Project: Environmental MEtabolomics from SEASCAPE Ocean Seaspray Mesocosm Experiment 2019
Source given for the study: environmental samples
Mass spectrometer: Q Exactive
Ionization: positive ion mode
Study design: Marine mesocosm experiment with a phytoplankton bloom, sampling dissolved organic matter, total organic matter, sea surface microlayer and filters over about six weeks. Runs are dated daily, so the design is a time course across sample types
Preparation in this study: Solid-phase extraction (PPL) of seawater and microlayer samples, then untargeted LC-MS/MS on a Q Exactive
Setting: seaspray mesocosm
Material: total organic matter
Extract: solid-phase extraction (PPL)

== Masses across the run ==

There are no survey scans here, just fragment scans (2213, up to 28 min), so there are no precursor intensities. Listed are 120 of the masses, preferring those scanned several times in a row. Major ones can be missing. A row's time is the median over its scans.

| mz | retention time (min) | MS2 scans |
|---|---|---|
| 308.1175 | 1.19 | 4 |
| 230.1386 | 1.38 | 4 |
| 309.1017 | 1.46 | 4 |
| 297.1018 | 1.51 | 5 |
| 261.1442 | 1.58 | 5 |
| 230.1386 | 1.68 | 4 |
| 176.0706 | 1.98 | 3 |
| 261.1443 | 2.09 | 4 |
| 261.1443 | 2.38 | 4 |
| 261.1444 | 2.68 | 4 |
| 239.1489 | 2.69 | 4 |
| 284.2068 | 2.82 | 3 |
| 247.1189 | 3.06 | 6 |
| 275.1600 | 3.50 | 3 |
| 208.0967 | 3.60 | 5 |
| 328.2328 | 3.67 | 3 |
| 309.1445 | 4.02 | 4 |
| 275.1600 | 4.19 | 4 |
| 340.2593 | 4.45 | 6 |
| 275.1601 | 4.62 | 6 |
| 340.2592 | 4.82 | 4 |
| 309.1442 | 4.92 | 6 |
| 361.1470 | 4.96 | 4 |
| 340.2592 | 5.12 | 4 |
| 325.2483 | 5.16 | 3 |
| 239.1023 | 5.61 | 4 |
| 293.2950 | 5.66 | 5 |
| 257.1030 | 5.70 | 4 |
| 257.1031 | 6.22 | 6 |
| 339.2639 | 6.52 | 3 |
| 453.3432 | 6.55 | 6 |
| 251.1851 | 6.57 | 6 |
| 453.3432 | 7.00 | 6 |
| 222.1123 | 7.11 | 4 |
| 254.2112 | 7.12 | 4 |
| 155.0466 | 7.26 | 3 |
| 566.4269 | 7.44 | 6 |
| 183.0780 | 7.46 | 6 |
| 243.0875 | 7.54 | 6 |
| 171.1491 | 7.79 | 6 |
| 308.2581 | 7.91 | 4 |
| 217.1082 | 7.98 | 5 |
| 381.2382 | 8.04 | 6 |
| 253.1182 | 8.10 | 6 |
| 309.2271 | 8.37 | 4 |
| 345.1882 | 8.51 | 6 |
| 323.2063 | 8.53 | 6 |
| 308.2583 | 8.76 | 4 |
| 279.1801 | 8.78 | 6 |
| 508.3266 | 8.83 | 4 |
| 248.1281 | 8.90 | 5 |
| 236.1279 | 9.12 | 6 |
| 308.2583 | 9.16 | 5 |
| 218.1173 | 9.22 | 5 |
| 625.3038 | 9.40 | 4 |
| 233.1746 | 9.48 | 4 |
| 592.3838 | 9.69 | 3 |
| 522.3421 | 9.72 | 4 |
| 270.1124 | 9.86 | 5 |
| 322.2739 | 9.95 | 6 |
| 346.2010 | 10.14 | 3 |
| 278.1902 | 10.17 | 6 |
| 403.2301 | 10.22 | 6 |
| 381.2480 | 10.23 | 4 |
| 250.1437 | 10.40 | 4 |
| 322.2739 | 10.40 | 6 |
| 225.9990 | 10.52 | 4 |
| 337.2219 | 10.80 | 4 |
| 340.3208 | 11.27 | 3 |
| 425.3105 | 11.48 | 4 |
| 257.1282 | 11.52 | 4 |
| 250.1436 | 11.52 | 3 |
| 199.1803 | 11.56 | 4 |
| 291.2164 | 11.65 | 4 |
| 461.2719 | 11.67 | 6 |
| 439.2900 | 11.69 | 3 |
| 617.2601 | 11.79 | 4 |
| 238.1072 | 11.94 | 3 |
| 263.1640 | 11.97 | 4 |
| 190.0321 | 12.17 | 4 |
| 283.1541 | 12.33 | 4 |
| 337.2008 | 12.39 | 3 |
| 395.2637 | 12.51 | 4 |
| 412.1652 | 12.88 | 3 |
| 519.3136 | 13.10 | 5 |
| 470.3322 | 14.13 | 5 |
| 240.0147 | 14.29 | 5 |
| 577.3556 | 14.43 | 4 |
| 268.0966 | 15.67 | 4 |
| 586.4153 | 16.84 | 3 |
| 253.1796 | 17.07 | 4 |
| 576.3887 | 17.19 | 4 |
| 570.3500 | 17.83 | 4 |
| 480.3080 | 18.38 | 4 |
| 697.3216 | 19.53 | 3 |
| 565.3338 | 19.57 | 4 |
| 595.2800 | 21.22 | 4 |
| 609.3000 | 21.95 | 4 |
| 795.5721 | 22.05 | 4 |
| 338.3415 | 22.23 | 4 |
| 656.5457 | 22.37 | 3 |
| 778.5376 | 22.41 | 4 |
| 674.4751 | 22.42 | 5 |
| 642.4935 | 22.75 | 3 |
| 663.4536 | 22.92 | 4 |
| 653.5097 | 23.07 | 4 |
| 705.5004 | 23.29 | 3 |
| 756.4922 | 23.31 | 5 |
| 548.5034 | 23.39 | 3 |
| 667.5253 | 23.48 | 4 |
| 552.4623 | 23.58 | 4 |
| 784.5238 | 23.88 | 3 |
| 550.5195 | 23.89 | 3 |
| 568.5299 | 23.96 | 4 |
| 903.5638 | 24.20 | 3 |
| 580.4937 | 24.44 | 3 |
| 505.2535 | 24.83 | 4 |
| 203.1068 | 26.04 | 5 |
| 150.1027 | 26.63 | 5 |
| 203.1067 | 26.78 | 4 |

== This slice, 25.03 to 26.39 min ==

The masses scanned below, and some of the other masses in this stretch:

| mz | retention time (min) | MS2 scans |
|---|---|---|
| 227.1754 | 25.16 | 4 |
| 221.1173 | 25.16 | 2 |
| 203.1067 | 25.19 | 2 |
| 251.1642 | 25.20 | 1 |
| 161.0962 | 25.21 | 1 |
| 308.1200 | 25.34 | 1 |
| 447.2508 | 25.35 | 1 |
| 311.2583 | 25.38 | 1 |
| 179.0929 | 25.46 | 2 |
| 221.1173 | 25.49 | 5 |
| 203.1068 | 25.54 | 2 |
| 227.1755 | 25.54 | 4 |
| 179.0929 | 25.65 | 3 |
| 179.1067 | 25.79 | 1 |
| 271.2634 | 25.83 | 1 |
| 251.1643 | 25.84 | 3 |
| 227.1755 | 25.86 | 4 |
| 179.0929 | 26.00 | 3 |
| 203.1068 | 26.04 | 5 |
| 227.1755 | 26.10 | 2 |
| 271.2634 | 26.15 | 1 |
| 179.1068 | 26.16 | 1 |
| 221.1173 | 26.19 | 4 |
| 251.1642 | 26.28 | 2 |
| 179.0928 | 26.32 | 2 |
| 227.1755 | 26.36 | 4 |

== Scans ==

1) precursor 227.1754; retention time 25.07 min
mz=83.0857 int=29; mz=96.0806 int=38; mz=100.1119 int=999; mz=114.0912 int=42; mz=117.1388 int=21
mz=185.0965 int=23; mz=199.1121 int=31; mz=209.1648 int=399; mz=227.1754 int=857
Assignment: Ion formula C12H23N2O2+; adduct and structure open.
Peak assignments:
100.1119 C6H14N+
114.0912 C6H12NO+
209.1648 C12H21N2O+ loss of H2O
227.1754 C12H23N2O2+ precursor

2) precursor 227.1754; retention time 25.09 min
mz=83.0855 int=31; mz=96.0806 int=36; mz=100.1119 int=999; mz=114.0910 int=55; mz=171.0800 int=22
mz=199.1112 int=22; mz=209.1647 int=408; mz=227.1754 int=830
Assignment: Ion formula C12H23N2O2+; adduct and structure open.
Peak assignments:
100.1119 C6H14N+
114.0910 C6H12NO+
209.1647 C12H21N2O+ loss of H2O
227.1754 C12H23N2O2+ precursor

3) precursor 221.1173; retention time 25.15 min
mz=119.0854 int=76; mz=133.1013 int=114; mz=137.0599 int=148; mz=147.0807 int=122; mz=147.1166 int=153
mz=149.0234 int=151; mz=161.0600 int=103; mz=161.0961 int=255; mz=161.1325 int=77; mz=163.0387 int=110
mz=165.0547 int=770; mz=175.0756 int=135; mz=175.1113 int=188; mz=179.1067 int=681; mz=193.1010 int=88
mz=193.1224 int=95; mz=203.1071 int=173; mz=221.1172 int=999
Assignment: Ion formula C13H17O3+; adduct and structure open.
Peak assignments:
119.0854 C9H11+
133.1013 C10H13+ loss of C3H4O3
137.0599 C8H9O2+ loss of C5H8O
147.0807 C10H11O+ loss of C3H6O2
147.1166 C11H15+ loss of C2H2O3
149.0234 C8H5O3+ loss of C5H12
161.0600 C10H9O2+ loss of C3H8O
161.0961 C11H13O+ loss of C2H4O2
163.0387 C9H7O3+ loss of C4H10
165.0547 C9H9O3+ loss of C4H8
175.0756 C11H11O2+ loss of C2H6O
175.1113 C12H15O+ loss of CH2O2
179.1067 C11H15O2+ loss of C2H2O
193.1224 C12H17O2+ loss of CO
203.1071 C13H15O2+ loss of H2O
221.1172 C13H17O3+ precursor

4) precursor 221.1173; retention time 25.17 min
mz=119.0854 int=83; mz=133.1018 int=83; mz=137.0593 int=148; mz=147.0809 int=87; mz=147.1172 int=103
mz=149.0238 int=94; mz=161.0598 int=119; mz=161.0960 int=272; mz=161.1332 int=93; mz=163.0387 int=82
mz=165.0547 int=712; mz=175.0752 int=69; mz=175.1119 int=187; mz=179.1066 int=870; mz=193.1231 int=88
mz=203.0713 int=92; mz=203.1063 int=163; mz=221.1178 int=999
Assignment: Ion formula C13H17O3+; adduct and structure open.
Peak assignments:
119.0854 C9H11+
133.1018 C10H13+ loss of C3H4O3
137.0593 C8H9O2+ loss of C5H8O
147.0809 C10H11O+ loss of C3H6O2
147.1172 C11H15+ loss of C2H2O3
149.0238 C8H5O3+ loss of C5H12
161.0598 C10H9O2+ loss of C3H8O
161.0960 C11H13O+ loss of C2H4O2
163.0387 C9H7O3+ loss of C4H10
165.0547 C9H9O3+ loss of C4H8
175.0752 C11H11O2+ loss of C2H6O
175.1119 C12H15O+ loss of CH2O2
179.1066 C11H15O2+ loss of C2H2O
193.1231 C12H17O2+ loss of CO
203.1063 C13H15O2+ loss of H2O
221.1178 C13H17O3+ precursor

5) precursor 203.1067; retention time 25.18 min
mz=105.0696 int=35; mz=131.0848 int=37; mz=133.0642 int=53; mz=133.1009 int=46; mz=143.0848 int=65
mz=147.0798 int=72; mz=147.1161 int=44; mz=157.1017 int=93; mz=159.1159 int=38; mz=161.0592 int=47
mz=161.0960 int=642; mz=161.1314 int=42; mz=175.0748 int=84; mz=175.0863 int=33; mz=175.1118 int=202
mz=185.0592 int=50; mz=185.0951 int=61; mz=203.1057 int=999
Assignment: Ion formula C13H15O2+; adduct and structure open.
Peak assignments:
105.0696 C8H9+ loss of C5H6O2
131.0848 C10H11+ loss of C3H4O2
133.0642 C9H9O+ loss of C4H6O
133.1009 C10H13+ loss of C3H2O2
143.0848 C11H11+ loss of C2H4O2
147.0798 C10H11O+ loss of C3H4O
147.1161 C11H15+ loss of C2O2
157.1017 C12H13+ loss of CH2O2
159.1159 C12H15+ loss of CO2
161.0592 C10H9O2+ loss of C3H6
161.0960 C11H13O+ loss of C2H2O
175.0748 C11H11O2+ loss of C2H4
175.1118 C12H15O+ loss of CO
185.0951 C13H13O+ loss of H2O
203.1057 C13H15O2+ precursor

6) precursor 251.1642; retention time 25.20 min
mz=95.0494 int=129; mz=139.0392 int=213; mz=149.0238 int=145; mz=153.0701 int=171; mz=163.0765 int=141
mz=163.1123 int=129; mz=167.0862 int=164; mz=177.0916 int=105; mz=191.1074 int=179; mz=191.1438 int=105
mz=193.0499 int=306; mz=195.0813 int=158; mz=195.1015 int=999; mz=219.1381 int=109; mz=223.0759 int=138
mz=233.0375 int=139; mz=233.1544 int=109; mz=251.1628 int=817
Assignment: C15H23O3+; most likely C15H22O3 as [M+H]+. No structure assigned.
Peak assignments:
95.0494 C6H7O+
139.0392 C7H7O3+
153.0701 C12H9+
163.1123 C11H15O+ loss of C4H8O2
167.0862 C13H11+
177.0916 C11H13O2+ loss of C4H10O
191.1074 C12H15O2+ loss of C3H8O
191.1438 C13H19O+ loss of C2H4O2
195.1015 C11H15O3+ loss of C4H8
219.1381 C14H19O2+ loss of CH4O
233.1544 C15H21O2+ loss of H2O
251.1628 C15H23O3+ precursor

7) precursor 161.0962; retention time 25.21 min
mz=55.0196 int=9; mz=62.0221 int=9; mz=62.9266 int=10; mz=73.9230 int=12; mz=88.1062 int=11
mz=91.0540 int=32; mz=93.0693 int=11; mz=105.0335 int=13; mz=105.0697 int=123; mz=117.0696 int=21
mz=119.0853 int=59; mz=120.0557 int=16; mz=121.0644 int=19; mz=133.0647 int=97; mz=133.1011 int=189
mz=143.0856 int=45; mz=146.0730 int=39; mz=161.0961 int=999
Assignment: Ion formula C11H13O+; adduct and structure open. May be an in-source fragment.
Peak assignments:
91.0540 C7H7+ loss of C4H6O
93.0693 C7H9+ loss of C4H4O
105.0335 C7H5O+ loss of C4H8
105.0697 C8H9+ loss of C3H4O
117.0696 C9H9+ loss of C2H4O
119.0853 C9H11+ loss of C2H2O
121.0644 C8H9O+ loss of C3H4
133.0647 C9H9O+ loss of C2H4
133.1011 C10H13+ loss of CO
143.0856 C11H11+ loss of H2O
146.0730 C10H10O+•
161.0961 C11H13O+ precursor

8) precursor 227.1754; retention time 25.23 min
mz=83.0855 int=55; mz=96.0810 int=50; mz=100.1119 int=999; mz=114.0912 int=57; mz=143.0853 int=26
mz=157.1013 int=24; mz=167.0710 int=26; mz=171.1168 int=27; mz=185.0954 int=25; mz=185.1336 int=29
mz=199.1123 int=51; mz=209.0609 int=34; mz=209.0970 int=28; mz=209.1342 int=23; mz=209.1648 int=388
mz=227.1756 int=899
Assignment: C12H23N2O2+; most likely C12H22N2O2 as [M+H]+. No structure assigned.
Structure candidates for C12H22N2O2 [M+H]+, most likely first:
0.37 1,8-diazacyclotetradecane-2,7-dione, O=C1CCCCC(=O)NCCCCCCN1
0.63 something else
Peak assignments:
83.0855 C6H11+
96.0810 C6H10N+
100.1119 C6H14N+
114.0912 C6H12NO+
209.1648 C12H21N2O+ loss of H2O
227.1756 C12H23N2O2+ precursor

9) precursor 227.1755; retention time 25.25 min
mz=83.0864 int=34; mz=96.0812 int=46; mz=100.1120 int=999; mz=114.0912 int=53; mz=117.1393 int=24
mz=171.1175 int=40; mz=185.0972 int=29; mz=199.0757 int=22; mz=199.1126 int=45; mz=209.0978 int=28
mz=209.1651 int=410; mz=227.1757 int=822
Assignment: C12H23N2O2+; most likely C12H22N2O2 as [M+H]+. No structure assigned.
Structure candidates for C12H22N2O2 [M+H]+, most likely first:
0.37 1,8-diazacyclotetradecane-2,7-dione, O=C1CCCCC(=O)NCCCCCCN1
0.63 something else
Peak assignments:
96.0812 C6H10N+
100.1120 C6H14N+
114.0912 C6H12NO+
209.1651 C12H21N2O+ loss of H2O
227.1757 C12H23N2O2+ precursor

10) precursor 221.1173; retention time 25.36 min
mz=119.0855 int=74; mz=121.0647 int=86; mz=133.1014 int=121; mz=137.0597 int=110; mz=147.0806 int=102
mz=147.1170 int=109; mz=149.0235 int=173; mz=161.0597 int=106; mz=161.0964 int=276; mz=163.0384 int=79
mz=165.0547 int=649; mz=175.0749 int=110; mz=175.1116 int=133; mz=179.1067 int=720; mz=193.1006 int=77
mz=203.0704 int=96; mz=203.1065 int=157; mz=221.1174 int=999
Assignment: Ion formula C13H17O3+; adduct and structure open.
Peak assignments:
119.0855 C9H11+
121.0647 C8H9O+
133.1014 C10H13+ loss of C3H4O3
137.0597 C8H9O2+ loss of C5H8O
147.0806 C10H11O+ loss of C3H6O2
147.1170 C11H15+ loss of C2H2O3
149.0235 C8H5O3+ loss of C5H12
161.0597 C10H9O2+ loss of C3H8O
161.0964 C11H13O+ loss of C2H4O2
163.0384 C9H7O3+ loss of C4H10
165.0547 C9H9O3+ loss of C4H8
175.0749 C11H11O2+ loss of C2H6O
175.1116 C12H15O+ loss of CH2O2
179.1067 C11H15O2+ loss of C2H2O
203.1065 C13H15O2+ loss of H2O
221.1174 C13H17O3+ precursor

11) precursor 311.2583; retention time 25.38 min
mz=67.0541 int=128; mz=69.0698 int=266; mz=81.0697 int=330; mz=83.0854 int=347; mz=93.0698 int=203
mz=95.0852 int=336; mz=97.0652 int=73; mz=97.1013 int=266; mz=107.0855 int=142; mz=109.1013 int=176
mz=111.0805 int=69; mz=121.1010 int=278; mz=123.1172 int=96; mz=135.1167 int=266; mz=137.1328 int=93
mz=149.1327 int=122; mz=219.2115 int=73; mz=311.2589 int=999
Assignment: Ion formula C19H35O3+; adduct and structure open. Class: Glycerolipids.
Peak assignments:
67.0541 C5H7+
69.0698 C5H9+
81.0697 C6H9+
83.0854 C6H11+
93.0698 C7H9+
95.0852 C7H11+
97.0652 C6H9O+
97.1013 C7H13+
107.0855 C8H11+
109.1013 C8H13+
111.0805 C7H11O+
121.1010 C9H13+
123.1172 C9H15+
135.1167 C10H15+
137.1328 C10H17+
149.1327 C11H17+
219.2115 C16H27+ loss of C3H8O3
311.2589 C19H35O3+ precursor

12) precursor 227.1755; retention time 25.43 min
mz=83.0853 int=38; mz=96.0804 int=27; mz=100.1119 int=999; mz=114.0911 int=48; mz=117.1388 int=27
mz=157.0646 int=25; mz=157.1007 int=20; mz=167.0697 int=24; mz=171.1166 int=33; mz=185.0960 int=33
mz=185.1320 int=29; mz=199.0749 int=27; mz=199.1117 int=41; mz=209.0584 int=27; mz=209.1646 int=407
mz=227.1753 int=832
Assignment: C12H23N2O2+; most likely C12H22N2O2 as [M+H]+. No structure assigned.
Structure candidates for C12H22N2O2 [M+H]+, most likely first:
0.37 1,8-diazacyclotetradecane-2,7-dione, O=C1CCCCC(=O)NCCCCCCN1
0.63 something else
Peak assignments:
100.1119 C6H14N+
114.0911 C6H12NO+
209.1646 C12H21N2O+ loss of H2O
227.1753 C12H23N2O2+ precursor

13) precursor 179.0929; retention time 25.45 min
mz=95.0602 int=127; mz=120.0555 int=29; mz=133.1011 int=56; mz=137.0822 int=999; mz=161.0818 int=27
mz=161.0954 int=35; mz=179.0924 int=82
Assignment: C8H11N4O+; most likely C8H10N4O as [M+H]+. No structure assigned.
Peak assignments:
95.0602 C5H7N2+ loss of C3H4N2O
137.0822 C6H9N4+ loss of C2H2O
179.0924 C8H11N4O+ precursor

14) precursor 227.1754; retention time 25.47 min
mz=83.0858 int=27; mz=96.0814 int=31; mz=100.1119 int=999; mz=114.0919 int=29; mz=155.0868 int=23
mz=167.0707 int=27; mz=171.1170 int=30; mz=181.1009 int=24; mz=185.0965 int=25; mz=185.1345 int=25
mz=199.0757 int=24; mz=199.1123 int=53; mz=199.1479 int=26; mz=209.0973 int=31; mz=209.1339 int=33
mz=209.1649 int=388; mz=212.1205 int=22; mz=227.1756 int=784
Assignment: C12H23N2O2+; most likely C12H22N2O2 as [M+H]+. No structure assigned.
Peak assignments:
100.1119 C6H14N+
209.1649 C12H21N2O+ loss of H2O
227.1756 C12H23N2O2+ precursor

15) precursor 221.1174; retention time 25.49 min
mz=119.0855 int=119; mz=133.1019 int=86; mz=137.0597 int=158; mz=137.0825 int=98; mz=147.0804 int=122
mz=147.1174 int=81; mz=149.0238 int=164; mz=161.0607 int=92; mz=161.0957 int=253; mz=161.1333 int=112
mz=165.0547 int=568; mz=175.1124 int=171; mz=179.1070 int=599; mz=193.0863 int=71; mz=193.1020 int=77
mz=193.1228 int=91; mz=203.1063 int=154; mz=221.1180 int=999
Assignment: C13H17O3+; most likely C13H16O3 as [M+H]+. No structure assigned.
Peak assignments:
119.0855 C9H11+
133.1019 C10H13+ loss of C3H4O3
137.0597 C8H9O2+ loss of C5H8O
147.0804 C10H11O+ loss of C3H6O2
147.1174 C11H15+ loss of C2H2O3
149.0238 C8H5O3+ loss of C5H12
161.0957 C11H13O+ loss of C2H4O2
165.0547 C9H9O3+ loss of C4H8
175.1124 C12H15O+ loss of CH2O2
179.1070 C11H15O2+ loss of C2H2O
193.0863 C11H13O3+ loss of C2H4
193.1228 C12H17O2+ loss of CO
203.1063 C13H15O2+ loss of H2O
221.1180 C13H17O3+ precursor

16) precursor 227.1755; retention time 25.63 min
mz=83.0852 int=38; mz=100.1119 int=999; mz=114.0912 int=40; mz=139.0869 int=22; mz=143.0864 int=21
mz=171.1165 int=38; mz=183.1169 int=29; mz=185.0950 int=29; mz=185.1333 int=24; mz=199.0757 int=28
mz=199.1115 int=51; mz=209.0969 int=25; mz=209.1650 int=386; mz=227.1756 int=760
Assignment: C12H23N2O2+; most likely C12H22N2O2 as [M+H]+. No structure assigned. This scan alone may not settle the call.
Peak assignments:
100.1119 C6H14N+
209.1650 C12H21N2O+ loss of H2O
227.1756 C12H23N2O2+ precursor

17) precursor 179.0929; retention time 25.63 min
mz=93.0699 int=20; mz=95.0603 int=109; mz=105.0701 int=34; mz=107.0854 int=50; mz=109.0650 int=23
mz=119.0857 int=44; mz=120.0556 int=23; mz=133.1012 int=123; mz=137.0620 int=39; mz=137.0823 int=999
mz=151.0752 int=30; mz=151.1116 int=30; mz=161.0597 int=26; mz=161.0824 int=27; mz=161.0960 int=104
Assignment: Ion formula probably C8H11N4O+.
Peak assignments:
95.0603 C5H7N2+ loss of C3H4N2O
137.0823 C6H9N4+ loss of C2H2O

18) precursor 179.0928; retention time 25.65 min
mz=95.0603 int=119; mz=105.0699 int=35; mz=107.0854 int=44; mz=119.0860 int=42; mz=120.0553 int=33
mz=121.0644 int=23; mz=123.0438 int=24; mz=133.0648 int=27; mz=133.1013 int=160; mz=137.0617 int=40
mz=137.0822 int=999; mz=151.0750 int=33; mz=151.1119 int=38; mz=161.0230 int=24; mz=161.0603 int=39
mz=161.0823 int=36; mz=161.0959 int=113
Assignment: Ion formula probably C8H11N4O+.
Peak assignments:
95.0603 C5H7N2+ loss of C3H4N2O
137.0822 C6H9N4+ loss of C2H2O

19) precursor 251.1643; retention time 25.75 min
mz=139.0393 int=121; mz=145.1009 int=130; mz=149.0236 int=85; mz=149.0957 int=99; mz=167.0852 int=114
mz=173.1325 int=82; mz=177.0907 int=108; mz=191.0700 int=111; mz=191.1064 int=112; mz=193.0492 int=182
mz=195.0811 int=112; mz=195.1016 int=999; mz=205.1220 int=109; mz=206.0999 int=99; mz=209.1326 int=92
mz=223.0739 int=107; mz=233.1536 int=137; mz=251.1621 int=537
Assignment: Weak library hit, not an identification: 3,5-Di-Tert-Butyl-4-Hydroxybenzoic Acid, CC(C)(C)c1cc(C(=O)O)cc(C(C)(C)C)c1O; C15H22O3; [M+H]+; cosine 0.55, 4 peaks. Candidate ion formulas, none certain: C15H23O3+, score 0.89. If C15H23O3+: peaks explained: 233.1536 C15H21O2+, 205.1220 C13H17O2+, 195.1016 C11H15O3+, 191.1064 C12H15O2+, 177.0907 C11H13O2+, 173.1325 C13H17+, 167.0852 C13H11+, 149.0957 C10H13O+, 145.1009 C11H13+, 139.0393 C7H7O3+. Mass differences fit H2O to 233.1536, C2H6O to 205.1220, C4H8 to 195.1016.

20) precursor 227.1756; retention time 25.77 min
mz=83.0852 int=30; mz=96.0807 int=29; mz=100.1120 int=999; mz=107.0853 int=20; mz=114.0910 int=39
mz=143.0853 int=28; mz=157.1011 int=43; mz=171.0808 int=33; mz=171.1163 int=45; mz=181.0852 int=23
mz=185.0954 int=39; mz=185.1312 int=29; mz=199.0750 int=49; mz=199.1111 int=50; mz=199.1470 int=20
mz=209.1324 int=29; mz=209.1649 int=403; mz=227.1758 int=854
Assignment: C12H23N2O2+; most likely C12H22N2O2 as [M+H]+. No structure assigned. This scan alone may not settle the call.
Peak assignments:
100.1120 C6H14N+
209.1649 C12H21N2O+ loss of H2O
227.1758 C12H23N2O2+ precursor

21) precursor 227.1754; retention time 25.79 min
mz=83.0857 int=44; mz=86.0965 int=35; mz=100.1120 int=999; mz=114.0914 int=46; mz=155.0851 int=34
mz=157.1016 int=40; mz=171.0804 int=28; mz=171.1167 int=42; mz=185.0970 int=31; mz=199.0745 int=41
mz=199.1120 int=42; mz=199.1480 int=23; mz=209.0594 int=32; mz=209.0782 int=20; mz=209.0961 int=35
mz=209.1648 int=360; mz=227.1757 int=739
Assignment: C12H23N2O2+; most likely C12H22N2O2 as [M+H]+. No structure assigned. This scan alone may not settle the call.
Peak assignments:
83.0857 C6H11+
100.1120 C6H14N+
114.0914 C6H12NO+
209.1648 C12H21N2O+ loss of H2O
227.1757 C12H23N2O2+ precursor

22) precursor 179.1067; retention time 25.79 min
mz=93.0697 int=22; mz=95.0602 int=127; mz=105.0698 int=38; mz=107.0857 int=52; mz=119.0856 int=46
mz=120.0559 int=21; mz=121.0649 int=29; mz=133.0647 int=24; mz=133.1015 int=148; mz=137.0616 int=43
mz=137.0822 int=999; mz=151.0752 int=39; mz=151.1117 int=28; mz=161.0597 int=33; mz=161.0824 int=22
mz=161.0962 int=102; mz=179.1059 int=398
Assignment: Ion formula C11H15O2+; adduct and structure open. Some main peaks are unassigned, so the spectrum may be mixed.

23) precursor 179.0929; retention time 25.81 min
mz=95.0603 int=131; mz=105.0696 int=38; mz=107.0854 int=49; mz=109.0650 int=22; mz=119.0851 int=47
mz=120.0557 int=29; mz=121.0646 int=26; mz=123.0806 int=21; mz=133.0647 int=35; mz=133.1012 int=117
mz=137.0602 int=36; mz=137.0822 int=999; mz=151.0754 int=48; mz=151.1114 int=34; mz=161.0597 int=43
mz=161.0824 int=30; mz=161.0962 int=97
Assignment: Ion formula probably C8H11N4O+.
Peak assignments:
95.0603 C5H7N2+ loss of C3H4N2O
137.0822 C6H9N4+ loss of C2H2O

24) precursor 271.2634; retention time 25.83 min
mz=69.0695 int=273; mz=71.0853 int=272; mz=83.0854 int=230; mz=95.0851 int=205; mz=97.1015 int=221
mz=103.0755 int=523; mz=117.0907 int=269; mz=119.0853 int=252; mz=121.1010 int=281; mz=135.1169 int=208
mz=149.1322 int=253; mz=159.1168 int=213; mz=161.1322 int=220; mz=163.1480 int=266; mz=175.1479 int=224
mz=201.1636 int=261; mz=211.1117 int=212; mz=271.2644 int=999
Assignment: Ion formula probably C17H35O2+.

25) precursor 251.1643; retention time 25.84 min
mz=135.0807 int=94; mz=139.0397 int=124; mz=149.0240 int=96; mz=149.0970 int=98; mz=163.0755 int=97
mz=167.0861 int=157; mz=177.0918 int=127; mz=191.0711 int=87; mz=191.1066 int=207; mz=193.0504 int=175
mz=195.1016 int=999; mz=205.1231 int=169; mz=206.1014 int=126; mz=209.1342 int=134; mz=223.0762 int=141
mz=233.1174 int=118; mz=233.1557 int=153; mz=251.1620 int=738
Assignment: Candidate ion formulas, none certain: C15H23O3+, score 0.74. If C15H23O3+: assigned product ions: 205.1231 C13H17O2+, 195.1016 C11H15O3+, 191.1066 C12H15O2+, 177.0918 C11H13O2+, 167.0861 C13H11+, 163.0755 C10H11O2+, 149.0970 C10H13O+, 139.0397 C7H7O3+, 135.0807 C9H11O+. Mass differences fit C2H6O to 205.1231, C4H8 to 195.1016.

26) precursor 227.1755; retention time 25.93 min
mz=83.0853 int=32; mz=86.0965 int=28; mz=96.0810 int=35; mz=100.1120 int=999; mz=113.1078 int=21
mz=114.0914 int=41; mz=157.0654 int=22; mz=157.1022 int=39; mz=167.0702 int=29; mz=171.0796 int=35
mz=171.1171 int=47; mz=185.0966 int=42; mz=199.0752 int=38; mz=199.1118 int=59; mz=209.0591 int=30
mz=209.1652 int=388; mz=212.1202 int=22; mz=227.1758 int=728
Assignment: C12H23N2O2+; most likely C12H22N2O2 as [M+H]+. No structure assigned.
Structure candidates for C12H22N2O2 [M+H]+, most likely first:
0.36 1,8-diazacyclotetradecane-2,7-dione, O=C1CCCCC(=O)NCCCCCCN1
0.64 something else
Peak assignments:
100.1120 C6H14N+
114.0914 C6H12NO+
209.1652 C12H21N2O+ loss of H2O
227.1758 C12H23N2O2+ precursor

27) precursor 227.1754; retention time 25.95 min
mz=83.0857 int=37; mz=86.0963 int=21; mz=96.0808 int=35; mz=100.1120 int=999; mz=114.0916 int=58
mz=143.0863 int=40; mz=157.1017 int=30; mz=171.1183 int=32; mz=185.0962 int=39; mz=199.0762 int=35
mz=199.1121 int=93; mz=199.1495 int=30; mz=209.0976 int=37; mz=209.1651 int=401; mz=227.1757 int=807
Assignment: C12H23N2O2+; most likely C12H22N2O2 as [M+H]+. No structure assigned. This scan alone may not settle the call.
Peak assignments:
100.1120 C6H14N+
114.0916 C6H12NO+
209.1651 C12H21N2O+ loss of H2O
227.1757 C12H23N2O2+ precursor

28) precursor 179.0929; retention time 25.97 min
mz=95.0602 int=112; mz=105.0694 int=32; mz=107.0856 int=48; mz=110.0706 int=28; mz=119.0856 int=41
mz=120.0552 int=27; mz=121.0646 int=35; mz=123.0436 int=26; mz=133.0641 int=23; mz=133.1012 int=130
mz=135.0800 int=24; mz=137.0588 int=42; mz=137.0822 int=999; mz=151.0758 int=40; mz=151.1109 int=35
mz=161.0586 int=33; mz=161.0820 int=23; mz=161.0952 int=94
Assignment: Ion formula probably C8H11N4O+.
Peak assignments:
95.0602 C5H7N2+ loss of C3H4N2O
137.0822 C6H9N4+ loss of C2H2O

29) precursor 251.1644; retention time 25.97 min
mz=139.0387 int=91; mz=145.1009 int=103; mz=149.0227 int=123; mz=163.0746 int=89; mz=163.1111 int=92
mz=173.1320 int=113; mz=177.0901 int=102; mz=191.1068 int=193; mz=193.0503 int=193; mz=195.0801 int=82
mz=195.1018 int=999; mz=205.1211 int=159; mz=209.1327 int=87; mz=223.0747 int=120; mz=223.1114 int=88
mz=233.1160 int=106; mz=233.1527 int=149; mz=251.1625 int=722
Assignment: Candidate ion formulas, none certain: C15H23O3+, score 0.71. If C15H23O3+: fragments: 233.1527 C15H21O2+, 195.1018 C11H15O3+, 191.1068 C12H15O2+, 177.0901 C11H13O2+, 173.1320 C13H17+, 163.1111 C11H15O+, 163.0746 C10H11O2+, 145.1009 C11H13+, 139.0387 C7H7O3+. Mass differences fit H2O to 233.1527, C4H8 to 195.1018.

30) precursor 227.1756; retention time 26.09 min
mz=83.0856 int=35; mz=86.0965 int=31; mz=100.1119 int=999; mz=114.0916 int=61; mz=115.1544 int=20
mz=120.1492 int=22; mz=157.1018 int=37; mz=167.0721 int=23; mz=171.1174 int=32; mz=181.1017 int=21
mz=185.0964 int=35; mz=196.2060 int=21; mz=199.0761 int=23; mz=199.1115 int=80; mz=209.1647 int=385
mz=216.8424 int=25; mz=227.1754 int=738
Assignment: C12H23N2O2+; most likely C12H22N2O2 as [M+H]+. No structure assigned.
Structure candidates for C12H22N2O2 [M+H]+, most likely first:
0.37 1,8-diazacyclotetradecane-2,7-dione, O=C1CCCCC(=O)NCCCCCCN1
0.63 something else
Peak assignments:
100.1119 C6H14N+
114.0916 C6H12NO+
209.1647 C12H21N2O+ loss of H2O
227.1754 C12H23N2O2+ precursor

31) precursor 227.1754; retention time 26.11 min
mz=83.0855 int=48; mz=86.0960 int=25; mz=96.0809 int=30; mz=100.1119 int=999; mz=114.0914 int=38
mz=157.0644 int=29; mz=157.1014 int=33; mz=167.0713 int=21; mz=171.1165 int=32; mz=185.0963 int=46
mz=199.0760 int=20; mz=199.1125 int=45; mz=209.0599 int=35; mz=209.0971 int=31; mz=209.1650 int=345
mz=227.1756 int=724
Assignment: C12H23N2O2+; most likely C12H22N2O2 as [M+H]+. No structure assigned.
Structure candidates for C12H22N2O2 [M+H]+, most likely first:
0.37 1,8-diazacyclotetradecane-2,7-dione, O=C1CCCCC(=O)NCCCCCCN1
0.63 something else
Peak assignments:
83.0855 C6H11+
100.1119 C6H14N+
209.1650 C12H21N2O+ loss of H2O
227.1756 C12H23N2O2+ precursor

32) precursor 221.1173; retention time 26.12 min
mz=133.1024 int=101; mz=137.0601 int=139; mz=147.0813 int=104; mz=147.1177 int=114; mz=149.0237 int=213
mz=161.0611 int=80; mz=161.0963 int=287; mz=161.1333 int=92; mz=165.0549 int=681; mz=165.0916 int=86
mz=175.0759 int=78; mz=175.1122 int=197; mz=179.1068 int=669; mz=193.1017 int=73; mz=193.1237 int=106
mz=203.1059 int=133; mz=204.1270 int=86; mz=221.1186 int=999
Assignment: C13H17O3+; most likely C13H16O3 as [M+H]+. No structure assigned.
Peak assignments:
137.0601 C8H9O2+ loss of C5H8O
147.0813 C10H11O+ loss of C3H6O2
147.1177 C11H15+ loss of C2H2O3
149.0237 C8H5O3+ loss of C5H12
161.0963 C11H13O+ loss of C2H4O2
165.0549 C9H9O3+ loss of C4H8
165.0916 C10H13O2+ loss of C3H4O
175.0759 C11H11O2+ loss of C2H6O
175.1122 C12H15O+ loss of CH2O2
179.1068 C11H15O2+ loss of C2H2O
203.1059 C13H15O2+ loss of H2O
221.1186 C13H17O3+ precursor

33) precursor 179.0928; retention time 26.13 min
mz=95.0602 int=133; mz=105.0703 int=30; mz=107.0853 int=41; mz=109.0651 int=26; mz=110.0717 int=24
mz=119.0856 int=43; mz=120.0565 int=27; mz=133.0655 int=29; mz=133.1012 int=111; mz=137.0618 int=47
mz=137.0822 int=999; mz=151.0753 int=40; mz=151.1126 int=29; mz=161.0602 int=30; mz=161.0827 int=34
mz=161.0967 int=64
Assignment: Ion formula probably C8H11N4O+.
Peak assignments:
95.0602 C5H7N2+ loss of C3H4N2O
137.0822 C6H9N4+ loss of C2H2O

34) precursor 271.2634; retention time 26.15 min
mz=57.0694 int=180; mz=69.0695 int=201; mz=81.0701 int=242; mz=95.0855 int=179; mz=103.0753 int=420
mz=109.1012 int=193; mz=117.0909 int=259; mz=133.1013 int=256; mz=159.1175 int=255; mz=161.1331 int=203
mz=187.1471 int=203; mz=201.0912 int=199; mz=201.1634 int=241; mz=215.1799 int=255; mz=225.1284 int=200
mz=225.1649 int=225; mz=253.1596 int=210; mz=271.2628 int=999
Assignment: Candidate ion formulas, none certain: C17H35O2+, score 0.39. Low-mass fragments fit 117.0909 C6H13O2+, 103.0753 C5H11O2+, 69.0695 C5H9+, 57.0694 C4H9+.

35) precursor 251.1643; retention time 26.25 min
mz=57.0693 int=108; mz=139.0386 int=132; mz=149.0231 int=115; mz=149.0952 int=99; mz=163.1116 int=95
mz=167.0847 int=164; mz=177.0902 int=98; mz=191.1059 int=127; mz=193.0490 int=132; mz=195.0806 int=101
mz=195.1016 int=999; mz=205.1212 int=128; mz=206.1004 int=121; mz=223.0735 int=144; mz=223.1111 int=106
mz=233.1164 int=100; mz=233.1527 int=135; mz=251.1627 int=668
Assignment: C15H23O3+; most likely C15H22O3 as [M+H]+. No structure assigned.
Peak assignments:
57.0693 C4H9+
139.0386 C7H7O3+
149.0952 C10H13O+
163.1116 C11H15O+ loss of C4H8O2
167.0847 C13H11+
177.0902 C11H13O2+ loss of C4H10O
191.1059 C12H15O2+ loss of C3H8O
195.1016 C11H15O3+ loss of C4H8
205.1212 C13H17O2+ loss of C2H6O
233.1527 C15H21O2+ loss of H2O
251.1627 C15H23O3+ precursor

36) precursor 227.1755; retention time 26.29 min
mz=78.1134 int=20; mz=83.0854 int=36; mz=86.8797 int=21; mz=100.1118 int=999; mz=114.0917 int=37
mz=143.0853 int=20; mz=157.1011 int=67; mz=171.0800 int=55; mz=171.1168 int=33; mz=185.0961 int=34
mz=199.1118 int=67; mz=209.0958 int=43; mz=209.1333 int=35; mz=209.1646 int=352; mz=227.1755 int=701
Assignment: C12H23N2O2+; most likely C12H22N2O2 as [M+H]+. No structure assigned. This scan alone may not settle the call.
Peak assignments:
100.1118 C6H14N+
209.1646 C12H21N2O+ loss of H2O
227.1755 C12H23N2O2+ precursor

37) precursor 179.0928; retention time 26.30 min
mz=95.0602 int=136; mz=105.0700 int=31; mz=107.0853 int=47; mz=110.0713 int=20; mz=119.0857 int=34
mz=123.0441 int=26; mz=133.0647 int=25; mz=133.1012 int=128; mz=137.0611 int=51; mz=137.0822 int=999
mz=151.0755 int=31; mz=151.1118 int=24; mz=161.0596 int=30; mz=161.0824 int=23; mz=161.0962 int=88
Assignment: Ion formula probably C8H11N4O+.
Peak assignments:
95.0602 C5H7N2+ loss of C3H4N2O
137.0822 C6H9N4+ loss of C2H2O

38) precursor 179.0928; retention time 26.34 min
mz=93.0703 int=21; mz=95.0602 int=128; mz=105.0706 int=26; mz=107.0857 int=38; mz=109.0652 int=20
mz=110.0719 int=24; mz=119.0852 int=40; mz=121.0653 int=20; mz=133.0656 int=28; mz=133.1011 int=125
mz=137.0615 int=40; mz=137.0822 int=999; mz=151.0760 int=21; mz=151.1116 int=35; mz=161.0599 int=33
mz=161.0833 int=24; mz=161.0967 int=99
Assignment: Ion formula probably C8H11N4O+.
Peak assignments:
95.0602 C5H7N2+ loss of C3H4N2O
137.0822 C6H9N4+ loss of C2H2O

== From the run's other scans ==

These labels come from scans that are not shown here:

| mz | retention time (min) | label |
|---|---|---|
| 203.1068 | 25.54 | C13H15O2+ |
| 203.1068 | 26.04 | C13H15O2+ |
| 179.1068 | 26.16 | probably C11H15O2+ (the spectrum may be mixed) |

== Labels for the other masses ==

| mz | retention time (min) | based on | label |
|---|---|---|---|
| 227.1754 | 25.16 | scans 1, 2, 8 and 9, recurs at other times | probably C12H22N2O2 [M+H]+ (perhaps background, or a peak's tail) |
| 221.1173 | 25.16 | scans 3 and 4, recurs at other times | C13H17O3+ (perhaps background, or a peak's tail) |
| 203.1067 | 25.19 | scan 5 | C13H15O2+ |
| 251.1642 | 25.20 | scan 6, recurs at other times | probably C15H22O3 [M+H]+ (perhaps background, or a peak's tail) |
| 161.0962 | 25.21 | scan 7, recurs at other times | C11H13O+ (perhaps background, or a peak's tail) |
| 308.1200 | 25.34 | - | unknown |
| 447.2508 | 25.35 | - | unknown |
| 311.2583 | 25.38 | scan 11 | C19H35O3+ |
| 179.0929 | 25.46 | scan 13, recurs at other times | probably C8H10N4O [M+H]+ (perhaps background, or a peak's tail) |
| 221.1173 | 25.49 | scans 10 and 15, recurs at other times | probably C13H16O3 [M+H]+ (perhaps background, or a peak's tail) |
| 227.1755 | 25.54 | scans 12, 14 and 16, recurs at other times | probably C12H22N2O2 [M+H]+ (perhaps background, or a peak's tail) |
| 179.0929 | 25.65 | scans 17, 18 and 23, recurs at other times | tentatively C8H11N4O+ (perhaps background, or a peak's tail) |
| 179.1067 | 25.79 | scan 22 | probably C11H15O2+ (the spectrum may be mixed) |
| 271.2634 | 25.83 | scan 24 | tentatively C17H35O2+ |
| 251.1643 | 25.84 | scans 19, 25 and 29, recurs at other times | unknown (perhaps background, or a peak's tail) |
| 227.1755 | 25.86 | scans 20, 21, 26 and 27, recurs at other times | probably C12H22N2O2 [M+H]+ (perhaps background, or a peak's tail) |
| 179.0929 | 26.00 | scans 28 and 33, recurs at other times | tentatively C8H11N4O+ (perhaps background, or a peak's tail) |
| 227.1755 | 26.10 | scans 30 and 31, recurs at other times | probably C12H22N2O2 [M+H]+ (perhaps background, or a peak's tail) |
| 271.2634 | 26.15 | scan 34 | unknown |
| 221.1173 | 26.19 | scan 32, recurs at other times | probably C13H16O3 [M+H]+ (perhaps background, or a peak's tail) |
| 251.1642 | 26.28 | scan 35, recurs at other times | probably C15H22O3 [M+H]+ (perhaps background, or a peak's tail) |
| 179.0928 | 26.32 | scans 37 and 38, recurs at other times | tentatively C8H11N4O+ (perhaps background, or a peak's tail) |
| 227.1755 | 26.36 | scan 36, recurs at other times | probably C12H22N2O2 [M+H]+ (perhaps background, or a peak's tail) |